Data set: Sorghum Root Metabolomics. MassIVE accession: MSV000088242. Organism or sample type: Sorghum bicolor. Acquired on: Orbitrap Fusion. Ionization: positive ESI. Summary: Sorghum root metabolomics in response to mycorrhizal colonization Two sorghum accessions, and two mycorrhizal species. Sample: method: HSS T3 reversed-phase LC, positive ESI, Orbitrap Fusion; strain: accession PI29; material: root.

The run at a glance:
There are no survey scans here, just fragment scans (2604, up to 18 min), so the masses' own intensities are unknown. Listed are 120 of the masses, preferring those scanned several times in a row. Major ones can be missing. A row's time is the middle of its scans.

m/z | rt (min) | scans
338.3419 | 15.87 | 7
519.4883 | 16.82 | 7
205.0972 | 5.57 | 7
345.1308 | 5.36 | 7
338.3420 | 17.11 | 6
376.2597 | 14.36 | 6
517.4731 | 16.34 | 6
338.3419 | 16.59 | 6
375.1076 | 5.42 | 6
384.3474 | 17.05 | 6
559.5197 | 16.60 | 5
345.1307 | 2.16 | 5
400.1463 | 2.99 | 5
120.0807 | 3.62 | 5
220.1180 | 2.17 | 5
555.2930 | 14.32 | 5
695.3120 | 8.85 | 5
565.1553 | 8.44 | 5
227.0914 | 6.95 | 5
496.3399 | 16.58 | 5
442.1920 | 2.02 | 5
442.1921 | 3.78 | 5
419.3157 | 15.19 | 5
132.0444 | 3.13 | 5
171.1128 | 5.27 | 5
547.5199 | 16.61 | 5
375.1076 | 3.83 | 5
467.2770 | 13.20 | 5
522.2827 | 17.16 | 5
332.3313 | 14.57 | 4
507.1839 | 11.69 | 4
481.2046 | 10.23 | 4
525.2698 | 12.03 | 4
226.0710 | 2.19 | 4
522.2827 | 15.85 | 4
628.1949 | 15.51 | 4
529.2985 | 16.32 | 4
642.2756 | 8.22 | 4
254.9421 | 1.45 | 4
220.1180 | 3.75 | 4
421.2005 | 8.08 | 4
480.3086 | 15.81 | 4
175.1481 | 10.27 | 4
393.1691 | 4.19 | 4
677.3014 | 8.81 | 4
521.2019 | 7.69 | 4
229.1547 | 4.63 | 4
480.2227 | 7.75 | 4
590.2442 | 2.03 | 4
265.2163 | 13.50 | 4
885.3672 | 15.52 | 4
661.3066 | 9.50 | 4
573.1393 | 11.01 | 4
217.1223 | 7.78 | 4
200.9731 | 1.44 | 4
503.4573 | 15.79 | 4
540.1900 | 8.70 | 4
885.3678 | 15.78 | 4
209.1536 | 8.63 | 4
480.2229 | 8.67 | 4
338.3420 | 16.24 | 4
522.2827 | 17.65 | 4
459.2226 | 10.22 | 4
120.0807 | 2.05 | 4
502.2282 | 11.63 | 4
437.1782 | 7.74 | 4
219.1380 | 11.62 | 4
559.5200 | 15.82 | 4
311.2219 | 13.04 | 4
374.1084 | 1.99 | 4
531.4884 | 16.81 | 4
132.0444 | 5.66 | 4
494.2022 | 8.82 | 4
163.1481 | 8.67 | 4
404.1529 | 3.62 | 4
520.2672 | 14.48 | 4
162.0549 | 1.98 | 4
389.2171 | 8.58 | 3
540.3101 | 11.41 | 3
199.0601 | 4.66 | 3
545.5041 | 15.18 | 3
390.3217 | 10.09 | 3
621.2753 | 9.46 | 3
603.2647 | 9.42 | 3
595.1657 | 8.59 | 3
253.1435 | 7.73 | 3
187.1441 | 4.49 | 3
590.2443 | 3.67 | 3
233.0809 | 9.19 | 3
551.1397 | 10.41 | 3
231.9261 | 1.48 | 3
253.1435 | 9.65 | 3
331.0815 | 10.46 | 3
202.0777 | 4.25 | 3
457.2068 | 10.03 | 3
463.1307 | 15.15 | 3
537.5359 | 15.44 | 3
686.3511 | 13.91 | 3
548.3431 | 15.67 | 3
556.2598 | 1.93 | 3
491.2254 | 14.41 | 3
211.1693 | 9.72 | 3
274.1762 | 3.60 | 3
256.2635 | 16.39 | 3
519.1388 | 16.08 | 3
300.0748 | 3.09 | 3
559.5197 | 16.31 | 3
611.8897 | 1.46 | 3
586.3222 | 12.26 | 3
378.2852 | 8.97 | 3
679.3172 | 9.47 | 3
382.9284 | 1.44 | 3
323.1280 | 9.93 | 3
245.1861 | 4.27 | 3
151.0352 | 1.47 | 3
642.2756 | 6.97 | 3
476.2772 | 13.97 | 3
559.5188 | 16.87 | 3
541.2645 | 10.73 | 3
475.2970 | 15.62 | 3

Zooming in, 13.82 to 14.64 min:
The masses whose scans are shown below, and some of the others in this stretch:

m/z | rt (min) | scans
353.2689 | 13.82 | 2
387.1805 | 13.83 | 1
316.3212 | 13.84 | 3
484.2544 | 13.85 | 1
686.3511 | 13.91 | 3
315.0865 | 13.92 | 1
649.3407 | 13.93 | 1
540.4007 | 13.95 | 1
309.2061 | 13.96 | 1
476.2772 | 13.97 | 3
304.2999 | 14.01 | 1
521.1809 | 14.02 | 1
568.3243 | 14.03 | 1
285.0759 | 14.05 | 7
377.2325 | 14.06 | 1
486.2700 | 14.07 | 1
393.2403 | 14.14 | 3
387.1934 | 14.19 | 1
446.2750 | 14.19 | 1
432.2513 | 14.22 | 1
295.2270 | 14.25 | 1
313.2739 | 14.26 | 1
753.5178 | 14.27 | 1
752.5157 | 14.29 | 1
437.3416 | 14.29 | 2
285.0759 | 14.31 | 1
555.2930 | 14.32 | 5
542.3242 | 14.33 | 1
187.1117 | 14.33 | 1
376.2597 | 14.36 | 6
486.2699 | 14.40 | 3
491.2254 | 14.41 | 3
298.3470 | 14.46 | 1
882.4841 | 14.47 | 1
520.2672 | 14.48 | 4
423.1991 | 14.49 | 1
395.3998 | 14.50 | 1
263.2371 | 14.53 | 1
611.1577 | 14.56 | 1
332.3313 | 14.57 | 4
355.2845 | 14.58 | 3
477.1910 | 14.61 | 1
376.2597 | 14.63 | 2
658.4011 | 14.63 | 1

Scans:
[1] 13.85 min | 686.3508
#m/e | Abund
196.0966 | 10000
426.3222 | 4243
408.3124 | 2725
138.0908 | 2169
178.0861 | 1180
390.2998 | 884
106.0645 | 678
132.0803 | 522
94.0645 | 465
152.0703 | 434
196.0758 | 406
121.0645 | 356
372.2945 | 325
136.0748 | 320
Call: By mass alone: 138.0908 C8H12NO+, 132.0803 C9H10N+, 106.0645 C7H8N+.

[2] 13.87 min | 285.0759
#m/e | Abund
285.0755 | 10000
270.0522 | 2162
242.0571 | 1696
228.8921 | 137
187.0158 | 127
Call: Tentatively Acacetin, COc1ccc(-c2cc(=O)c3c(O)cc(O)cc3o2)cc1 or a related isomer (C16H12O5, [M+H]+).
Peaks:
242.0571: C14H10O4+•
270.0522: C15H10O5+•
285.0755: precursor
Structure candidates for C16H12O5 [M+H]+, most likely first:
Acacetin, COc1ccc(-c2cc(=O)c3c(O)cc(O)cc3o2)cc1 21%
Genkwanin, COc1cc(O)c2c(=O)cc(-c3ccc(O)cc3)oc2c1 8%
something else 71%

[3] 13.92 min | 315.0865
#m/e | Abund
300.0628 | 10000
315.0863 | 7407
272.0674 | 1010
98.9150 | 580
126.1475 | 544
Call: Ion C17H15O6+, likely [M+H]+ of C17H14O6; structure open.
Peaks:
272.0674: C15H12O5+•
300.0628: C16H12O6+•
315.0863: precursor

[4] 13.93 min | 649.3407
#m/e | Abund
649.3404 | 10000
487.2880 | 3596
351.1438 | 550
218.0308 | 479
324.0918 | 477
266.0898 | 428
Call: No annotation.

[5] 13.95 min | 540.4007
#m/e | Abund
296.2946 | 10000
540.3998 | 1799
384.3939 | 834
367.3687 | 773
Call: Ion formula probably C29H54N3O6+.
Peaks:
296.2946: C19H38NO+
384.3939: C23H50N3O+
540.3998: precursor

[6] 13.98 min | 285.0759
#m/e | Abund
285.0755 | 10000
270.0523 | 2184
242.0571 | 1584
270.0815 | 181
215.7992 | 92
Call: Ion formula C16H13O5+; adduct and structure open. May be an in-source fragment.
Peaks:
242.0571: C14H10O4+•
270.0523: C15H10O5+•
285.0755: precursor

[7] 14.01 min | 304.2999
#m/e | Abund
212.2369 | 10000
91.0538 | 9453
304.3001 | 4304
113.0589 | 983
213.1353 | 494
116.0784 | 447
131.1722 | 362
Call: [M]+ of C21H38N: Benzododecinium, CCCCCCCCCCCC[N+](C)(C)Cc1ccccc1, or an isomer much like it. Class: Benzene and substituted derivatives.
Peaks:
91.0538: C7H7+
212.2369: C14H30N+ loss of C7H8
304.3001: precursor

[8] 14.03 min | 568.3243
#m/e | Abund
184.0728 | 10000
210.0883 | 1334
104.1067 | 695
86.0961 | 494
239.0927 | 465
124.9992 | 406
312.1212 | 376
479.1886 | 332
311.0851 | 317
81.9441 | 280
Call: Tentatively the lipid PC 18:1;O2 (C26H50NO10P, [M+H]+).
Peaks:
86.0961: C5H12N+
104.1067: C5H14NO+
124.9992: C2H6O4P+
184.0728: C5H15NO4P+
210.0883: C7H17NO4P+

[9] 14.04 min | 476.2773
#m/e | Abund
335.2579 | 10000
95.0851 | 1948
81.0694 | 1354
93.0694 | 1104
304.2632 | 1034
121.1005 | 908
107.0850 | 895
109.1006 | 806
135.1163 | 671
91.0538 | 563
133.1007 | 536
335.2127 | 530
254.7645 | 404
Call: Level 3: LPE 18:3 | C23H42NO7P | [M+H]+.
Peaks:
81.0694: C6H9+
91.0538: C7H7+
93.0694: C7H9+
95.0851: C7H11+
107.0850: C8H11+
109.1006: C8H13+
121.1005: C9H13+
133.1007: C10H13+
135.1163: C10H15+
304.2632: C20H34NO+

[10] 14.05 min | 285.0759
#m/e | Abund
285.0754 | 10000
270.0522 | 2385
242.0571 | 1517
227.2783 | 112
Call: Ion formula C16H13O5+; adduct and structure open. May be an in-source fragment.
Peaks:
242.0571: C14H10O4+•
270.0522: C15H10O5+•
285.0754: precursor

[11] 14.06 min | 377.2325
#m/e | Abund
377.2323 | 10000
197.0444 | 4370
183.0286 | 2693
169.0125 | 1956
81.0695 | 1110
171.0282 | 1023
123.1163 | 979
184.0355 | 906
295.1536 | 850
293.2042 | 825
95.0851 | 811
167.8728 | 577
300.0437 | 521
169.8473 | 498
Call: Ion formula probably C22H33O5+. Another ion of the same compound would help confirm this.
Peaks:
81.0695: C6H9+
95.0851: C7H11+
123.1163: C9H15+
169.0125: C7H5O5+
171.0282: C7H7O5+
183.0286: C8H7O5+
184.0355: C8H8O5+•
197.0444: C9H9O5+
295.1536: C16H23O5+ loss of C6H10
377.2323: precursor

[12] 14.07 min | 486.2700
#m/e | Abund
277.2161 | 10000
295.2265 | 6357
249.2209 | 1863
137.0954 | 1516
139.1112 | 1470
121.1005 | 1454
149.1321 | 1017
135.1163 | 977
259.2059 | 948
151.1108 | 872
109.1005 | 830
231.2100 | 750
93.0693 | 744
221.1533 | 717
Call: Ion formula probably C24H40NO9+. This scan alone may not settle the call.
Peaks:
93.0693: C7H9+
109.1005: C8H13+
121.1005: C9H13+
135.1163: C10H15+
137.0954: C9H13O+
139.1112: C9H15O+
149.1321: C11H17+
151.1108: C10H15O+
221.1533: C14H21O2+
231.2100: C17H27+
249.2209: C17H29O+
277.2161: C18H29O2+
295.2265: C18H31O3+

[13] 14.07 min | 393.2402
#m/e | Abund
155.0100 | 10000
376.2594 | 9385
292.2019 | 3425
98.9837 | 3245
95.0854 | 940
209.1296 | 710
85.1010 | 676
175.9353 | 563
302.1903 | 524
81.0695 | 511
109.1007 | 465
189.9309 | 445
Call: Ion formula probably C19H38O6P+.
Peaks:
81.0695: C6H9+
85.1010: C6H13+
95.0854: C7H11+
98.9837: H4O4P+
109.1007: C8H13+
155.0100: C3H8O5P+
209.1296: C9H22O3P+
292.2019: C18H28O3+•
Structure candidates for C19H37O6P [M+H]+, most likely first:
CPA(16:0/0:0), CCCCCCCCCCCCCCCC(=O)OCC1COP(=O)(O)O1 45%
something else 55%

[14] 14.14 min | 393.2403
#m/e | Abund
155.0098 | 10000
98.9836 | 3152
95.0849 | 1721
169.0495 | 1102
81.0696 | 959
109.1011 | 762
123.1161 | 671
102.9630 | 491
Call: Ion formula C19H38O6P+; adduct and structure open.
Peaks:
81.0696: C6H9+
95.0849: C7H11+
98.9836: H4O4P+
109.1011: C8H13+
123.1161: C9H15+
155.0098: C3H8O5P+

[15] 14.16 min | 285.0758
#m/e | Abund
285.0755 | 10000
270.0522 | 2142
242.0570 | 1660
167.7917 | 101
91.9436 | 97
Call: Ion C16H13O5+, likely [M+H]+ of C16H12O5; structure open.
Peaks:
242.0570: C14H10O4+•
270.0522: C15H10O5+•
285.0755: precursor
Structure candidates, most likely first:
2-(3-hydroxy-4-methoxyphenyl)chromenylium-5,7-diol, COc1ccc(-c2ccc3c(O)cc(O)cc3[o+]2)cc1O as [M]+ 14%
Obtusifolin, COc1c(O)c(C)cc2c1C(=O)c1c(O)cccc1C2=O as [M+H]+ 8%
something else 78%

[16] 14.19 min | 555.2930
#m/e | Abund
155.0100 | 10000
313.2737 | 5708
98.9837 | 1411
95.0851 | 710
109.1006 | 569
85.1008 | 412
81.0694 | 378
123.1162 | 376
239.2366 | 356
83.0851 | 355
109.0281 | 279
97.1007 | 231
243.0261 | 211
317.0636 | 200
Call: Probably LPI 16:0, C25H49O12P, as [M+H-H2O]+.
Peaks:
85.1008: C6H13+
95.0851: C7H11+
98.9837: H4O4P+
109.1006: C8H13+
155.0100: C3H8O5P+

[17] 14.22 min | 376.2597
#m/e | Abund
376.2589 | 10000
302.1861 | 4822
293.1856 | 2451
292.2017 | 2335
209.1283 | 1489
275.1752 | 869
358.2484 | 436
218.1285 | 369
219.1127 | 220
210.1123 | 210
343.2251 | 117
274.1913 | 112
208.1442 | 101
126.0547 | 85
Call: Ion formula C21H34N3O3+; adduct and structure open.
Peaks:
209.1283: C11H17N2O2+
210.1123: C11H16NO3+
218.1285: C12H16N3O+
219.1127: C12H15N2O2+
275.1752: C16H23N2O2+
292.2017: C16H26N3O2+ loss of C5H8O
293.1856: C16H25N2O3+ loss of C5H9N
302.1861: C17H24N3O2+ loss of C4H10O
358.2484: C21H32N3O2+ loss of H2O
376.2589: precursor

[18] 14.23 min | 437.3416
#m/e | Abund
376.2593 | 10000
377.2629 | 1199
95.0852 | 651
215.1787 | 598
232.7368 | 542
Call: Ion formula C30H45O2+; adduct and structure open. This scan alone may not settle the call. Some main peaks are unassigned, so the spectrum may be mixed.

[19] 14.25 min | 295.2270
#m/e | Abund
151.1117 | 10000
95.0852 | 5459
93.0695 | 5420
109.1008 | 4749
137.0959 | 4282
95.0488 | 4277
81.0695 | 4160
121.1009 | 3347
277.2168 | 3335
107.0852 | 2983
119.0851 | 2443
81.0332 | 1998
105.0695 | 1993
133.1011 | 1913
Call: Ion formula C18H31O3+; adduct and structure open.
Peaks:
81.0332: C5H5O+
81.0695: C6H9+
93.0695: C7H9+
95.0488: C6H7O+
95.0852: C7H11+
105.0695: C8H9+
107.0852: C8H11+
109.1008: C8H13+
119.0851: C9H11+
121.1009: C9H13+
133.1011: C10H13+
137.0959: C9H13O+
151.1117: C10H15O+

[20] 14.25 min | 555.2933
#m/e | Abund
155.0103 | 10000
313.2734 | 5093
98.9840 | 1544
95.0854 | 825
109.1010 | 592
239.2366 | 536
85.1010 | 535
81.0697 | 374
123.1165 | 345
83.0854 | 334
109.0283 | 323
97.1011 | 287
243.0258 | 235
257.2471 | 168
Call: Probably LPI 16:0, C25H49O12P, as [M+H-H2O]+.
Peaks:
85.1010: C6H13+
95.0854: C7H11+
98.9840: H4O4P+
109.1010: C8H13+
155.0103: C3H8O5P+
239.2366: C16H31O+
313.2734: C19H37O3+

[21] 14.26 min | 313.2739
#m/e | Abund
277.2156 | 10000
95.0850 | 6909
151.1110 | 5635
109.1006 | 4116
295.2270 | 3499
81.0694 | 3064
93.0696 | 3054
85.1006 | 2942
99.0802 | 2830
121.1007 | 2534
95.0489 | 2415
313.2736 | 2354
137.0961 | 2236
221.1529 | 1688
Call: Ion formula C19H37O3+; adduct and structure open.
Peaks:
81.0694: C6H9+
85.1006: C6H13+
93.0696: C7H9+
95.0489: C6H7O+
95.0850: C7H11+
99.0802: C6H11O+
109.1006: C8H13+
121.1007: C9H13+
137.0961: C9H13O+
151.1110: C10H15O+
313.2736: precursor

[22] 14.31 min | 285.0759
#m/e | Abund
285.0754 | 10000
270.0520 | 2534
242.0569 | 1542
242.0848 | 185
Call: Ion C16H13O5+, likely [M+H]+ of C16H12O5; structure open.
Peaks:
242.0569: C14H10O4+•
270.0520: C15H10O5+•
285.0754: precursor
Structure candidates, most likely first:
2-(3-hydroxy-4-methoxyphenyl)chromenylium-5,7-diol, COc1ccc(-c2ccc3c(O)cc(O)cc3[o+]2)cc1O as [M]+ 8%
biochanin A, COc1ccc(-c2coc3cc(O)cc(O)c3c2=O)cc1 as [M+H]+ 5%
Acacetin, COc1ccc(-c2cc(=O)c3c(O)cc(O)cc3o2)cc1 as [M+H]+ 5%
something else 82%

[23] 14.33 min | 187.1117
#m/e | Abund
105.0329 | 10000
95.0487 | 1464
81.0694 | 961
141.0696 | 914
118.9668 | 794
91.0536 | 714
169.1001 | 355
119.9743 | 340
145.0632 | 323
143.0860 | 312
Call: Ion formula C13H15O+; adduct and structure open.
Peaks:
81.0694: C6H9+
91.0536: C7H7+ loss of C6H8O
95.0487: C6H7O+ loss of C7H8
105.0329: C7H5O+ loss of C6H10
141.0696: C11H9+ loss of C2H6O

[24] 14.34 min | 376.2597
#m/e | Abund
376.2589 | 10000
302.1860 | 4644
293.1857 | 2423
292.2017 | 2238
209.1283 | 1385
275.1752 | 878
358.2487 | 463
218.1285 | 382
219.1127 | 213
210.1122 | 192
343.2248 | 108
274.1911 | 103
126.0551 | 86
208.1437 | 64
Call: Ion formula C21H34N3O3+; adduct and structure open.
Peaks:
209.1283: C11H17N2O2+
210.1122: C11H16NO3+
218.1285: C12H16N3O+
219.1127: C12H15N2O2+
275.1752: C16H23N2O2+
292.2017: C16H26N3O2+ loss of C5H8O
293.1857: C16H25N2O3+ loss of C5H9N
302.1860: C17H24N3O2+ loss of C4H10O
358.2487: C21H32N3O2+ loss of H2O
376.2589: precursor

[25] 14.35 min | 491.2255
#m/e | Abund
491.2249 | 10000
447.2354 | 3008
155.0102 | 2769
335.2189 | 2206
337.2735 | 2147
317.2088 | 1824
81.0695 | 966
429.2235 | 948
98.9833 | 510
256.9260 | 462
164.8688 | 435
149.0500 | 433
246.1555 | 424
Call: Ion formula probably C24H36NaO9+.

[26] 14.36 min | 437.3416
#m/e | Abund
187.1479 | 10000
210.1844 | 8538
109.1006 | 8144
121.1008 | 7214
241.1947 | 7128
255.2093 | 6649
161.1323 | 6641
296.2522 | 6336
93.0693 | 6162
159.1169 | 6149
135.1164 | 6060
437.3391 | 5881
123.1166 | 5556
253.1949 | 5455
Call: Ion formula C30H45O2+; adduct and structure open.
Peaks:
93.0693: C7H9+
109.1006: C8H13+
121.1008: C9H13+
123.1166: C9H15+
135.1164: C10H15+
159.1169: C12H15+
161.1323: C12H17+
187.1479: C14H19+
241.1947: C18H25+
253.1949: C19H25+
255.2093: C19H27+
437.3391: precursor

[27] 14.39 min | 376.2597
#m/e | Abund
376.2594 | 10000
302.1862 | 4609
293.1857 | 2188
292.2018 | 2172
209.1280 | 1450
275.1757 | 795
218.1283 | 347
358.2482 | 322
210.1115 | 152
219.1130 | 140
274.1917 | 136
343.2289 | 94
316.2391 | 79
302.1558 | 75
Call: Ion formula C21H34N3O3+; adduct and structure open.
Peaks:
209.1280: C11H17N2O2+
218.1283: C12H16N3O+
292.2018: C16H26N3O2+ loss of C5H8O
293.1857: C16H25N2O3+ loss of C5H9N
302.1862: C17H24N3O2+ loss of C4H10O
358.2482: C21H32N3O2+ loss of H2O
376.2594: precursor

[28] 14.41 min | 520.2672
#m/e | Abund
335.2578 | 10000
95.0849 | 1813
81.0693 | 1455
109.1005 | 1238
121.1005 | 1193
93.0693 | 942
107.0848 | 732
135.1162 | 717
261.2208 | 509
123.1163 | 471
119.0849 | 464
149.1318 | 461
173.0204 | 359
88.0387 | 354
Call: Ion formula C24H43NO9P+; adduct and structure open. Class: Glycerophospholipids.
Peaks:
81.0693: C6H9+
93.0693: C7H9+
95.0849: C7H11+
107.0848: C8H11+
109.1005: C8H13+
119.0849: C9H11+
121.1005: C9H13+
123.1163: C9H15+
135.1162: C10H15+
149.1318: C11H17+
261.2208: C18H29O+
335.2578: C21H35O3+

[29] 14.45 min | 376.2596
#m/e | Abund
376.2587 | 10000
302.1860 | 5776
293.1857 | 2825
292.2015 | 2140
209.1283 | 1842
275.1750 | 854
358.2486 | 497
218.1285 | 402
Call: Ion formula C21H34N3O3+; adduct and structure open. Class: Benzene and substituted derivatives.
Peaks:
209.1283: C11H17N2O2+
218.1285: C12H16N3O+
275.1750: C16H23N2O2+
292.2015: C16H26N3O2+ loss of C5H8O
293.1857: C16H25N2O3+ loss of C5H9N
302.1860: C17H24N3O2+ loss of C4H10O
358.2486: C21H32N3O2+ loss of H2O
376.2587: precursor

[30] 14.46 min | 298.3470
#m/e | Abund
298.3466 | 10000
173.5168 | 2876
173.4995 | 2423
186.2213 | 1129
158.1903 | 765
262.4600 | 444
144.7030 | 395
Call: Tentatively Octyl-decyl-dimethylammonium, CCCCCCCCCC[N+](C)(C)CCCCCCCC or a related isomer (C20H44N, [M]+).

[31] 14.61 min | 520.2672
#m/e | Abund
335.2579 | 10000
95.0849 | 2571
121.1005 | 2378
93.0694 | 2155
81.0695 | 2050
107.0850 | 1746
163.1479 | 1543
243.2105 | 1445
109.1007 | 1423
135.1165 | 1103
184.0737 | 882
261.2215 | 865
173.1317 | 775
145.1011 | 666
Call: Ion formula C24H43NO9P+; adduct and structure open.
Peaks:
81.0695: C6H9+
93.0694: C7H9+
95.0849: C7H11+
107.0850: C8H11+
109.1007: C8H13+
121.1005: C9H13+
135.1165: C10H15+
145.1011: C11H13+
163.1479: C12H19+
173.1317: C13H17+
243.2105: C18H27+
335.2579: C21H35O3+

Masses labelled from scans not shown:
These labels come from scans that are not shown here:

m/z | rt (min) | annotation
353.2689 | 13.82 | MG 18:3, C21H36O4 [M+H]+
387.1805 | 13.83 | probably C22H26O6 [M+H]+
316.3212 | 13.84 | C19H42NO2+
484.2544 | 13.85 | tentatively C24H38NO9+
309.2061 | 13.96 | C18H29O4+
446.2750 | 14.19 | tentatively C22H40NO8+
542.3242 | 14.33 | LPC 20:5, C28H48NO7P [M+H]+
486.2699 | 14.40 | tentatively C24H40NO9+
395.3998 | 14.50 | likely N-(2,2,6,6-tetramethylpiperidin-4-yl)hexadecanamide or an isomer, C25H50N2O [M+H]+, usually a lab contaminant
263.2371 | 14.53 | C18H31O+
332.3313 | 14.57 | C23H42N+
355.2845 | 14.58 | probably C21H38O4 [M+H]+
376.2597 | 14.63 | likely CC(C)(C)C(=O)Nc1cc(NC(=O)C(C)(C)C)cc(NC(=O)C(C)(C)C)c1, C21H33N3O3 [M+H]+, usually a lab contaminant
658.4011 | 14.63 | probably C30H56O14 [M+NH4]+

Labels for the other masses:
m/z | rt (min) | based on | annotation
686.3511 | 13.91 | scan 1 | unlabelled
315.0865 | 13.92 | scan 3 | probably C17H14O6 [M+H]+
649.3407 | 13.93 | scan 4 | unlabelled
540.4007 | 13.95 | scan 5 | tentatively C29H54N3O6+
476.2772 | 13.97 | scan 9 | LPE 18:3, C23H42NO7P [M+H]+
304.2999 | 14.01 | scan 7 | Benzododecinium or an isomer, C21H38N [M]+, usually a lab contaminant
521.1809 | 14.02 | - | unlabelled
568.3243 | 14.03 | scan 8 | tentatively PC 18:1;O2, C26H50NO10P [M+H]+
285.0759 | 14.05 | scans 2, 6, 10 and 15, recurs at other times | tentatively Acacetin or an isomer, C16H12O5 [M+H]+ (perhaps background, or a peak's tail)
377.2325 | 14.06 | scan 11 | tentatively C22H33O5+
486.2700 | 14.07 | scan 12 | tentatively C24H40NO9+
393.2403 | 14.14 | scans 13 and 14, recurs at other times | tentatively C19H38O6P+ (perhaps background, or a peak's tail)
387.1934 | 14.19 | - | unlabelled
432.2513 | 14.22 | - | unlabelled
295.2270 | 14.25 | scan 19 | C18H31O3+
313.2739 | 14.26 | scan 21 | C19H37O3+
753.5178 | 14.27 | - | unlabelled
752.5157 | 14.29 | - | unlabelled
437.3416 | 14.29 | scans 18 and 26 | probably C30H45O2+ (the spectrum may be mixed)
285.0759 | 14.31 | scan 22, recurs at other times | probably C16H12O5 [M+H]+ (perhaps background, or a peak's tail)
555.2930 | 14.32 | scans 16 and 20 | likely LPI 16:0, C25H49O12P [M+H-H2O]+
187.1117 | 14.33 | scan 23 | C13H15O+
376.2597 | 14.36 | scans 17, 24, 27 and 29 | C21H34N3O3+
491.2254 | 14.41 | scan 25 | tentatively C24H36NaO9+
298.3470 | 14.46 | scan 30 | tentatively Octyl-decyl-dimethylammonium or an isomer, C20H44N [M]+, usually a lab contaminant
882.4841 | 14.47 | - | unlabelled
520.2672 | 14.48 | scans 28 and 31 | C24H43NO9P+
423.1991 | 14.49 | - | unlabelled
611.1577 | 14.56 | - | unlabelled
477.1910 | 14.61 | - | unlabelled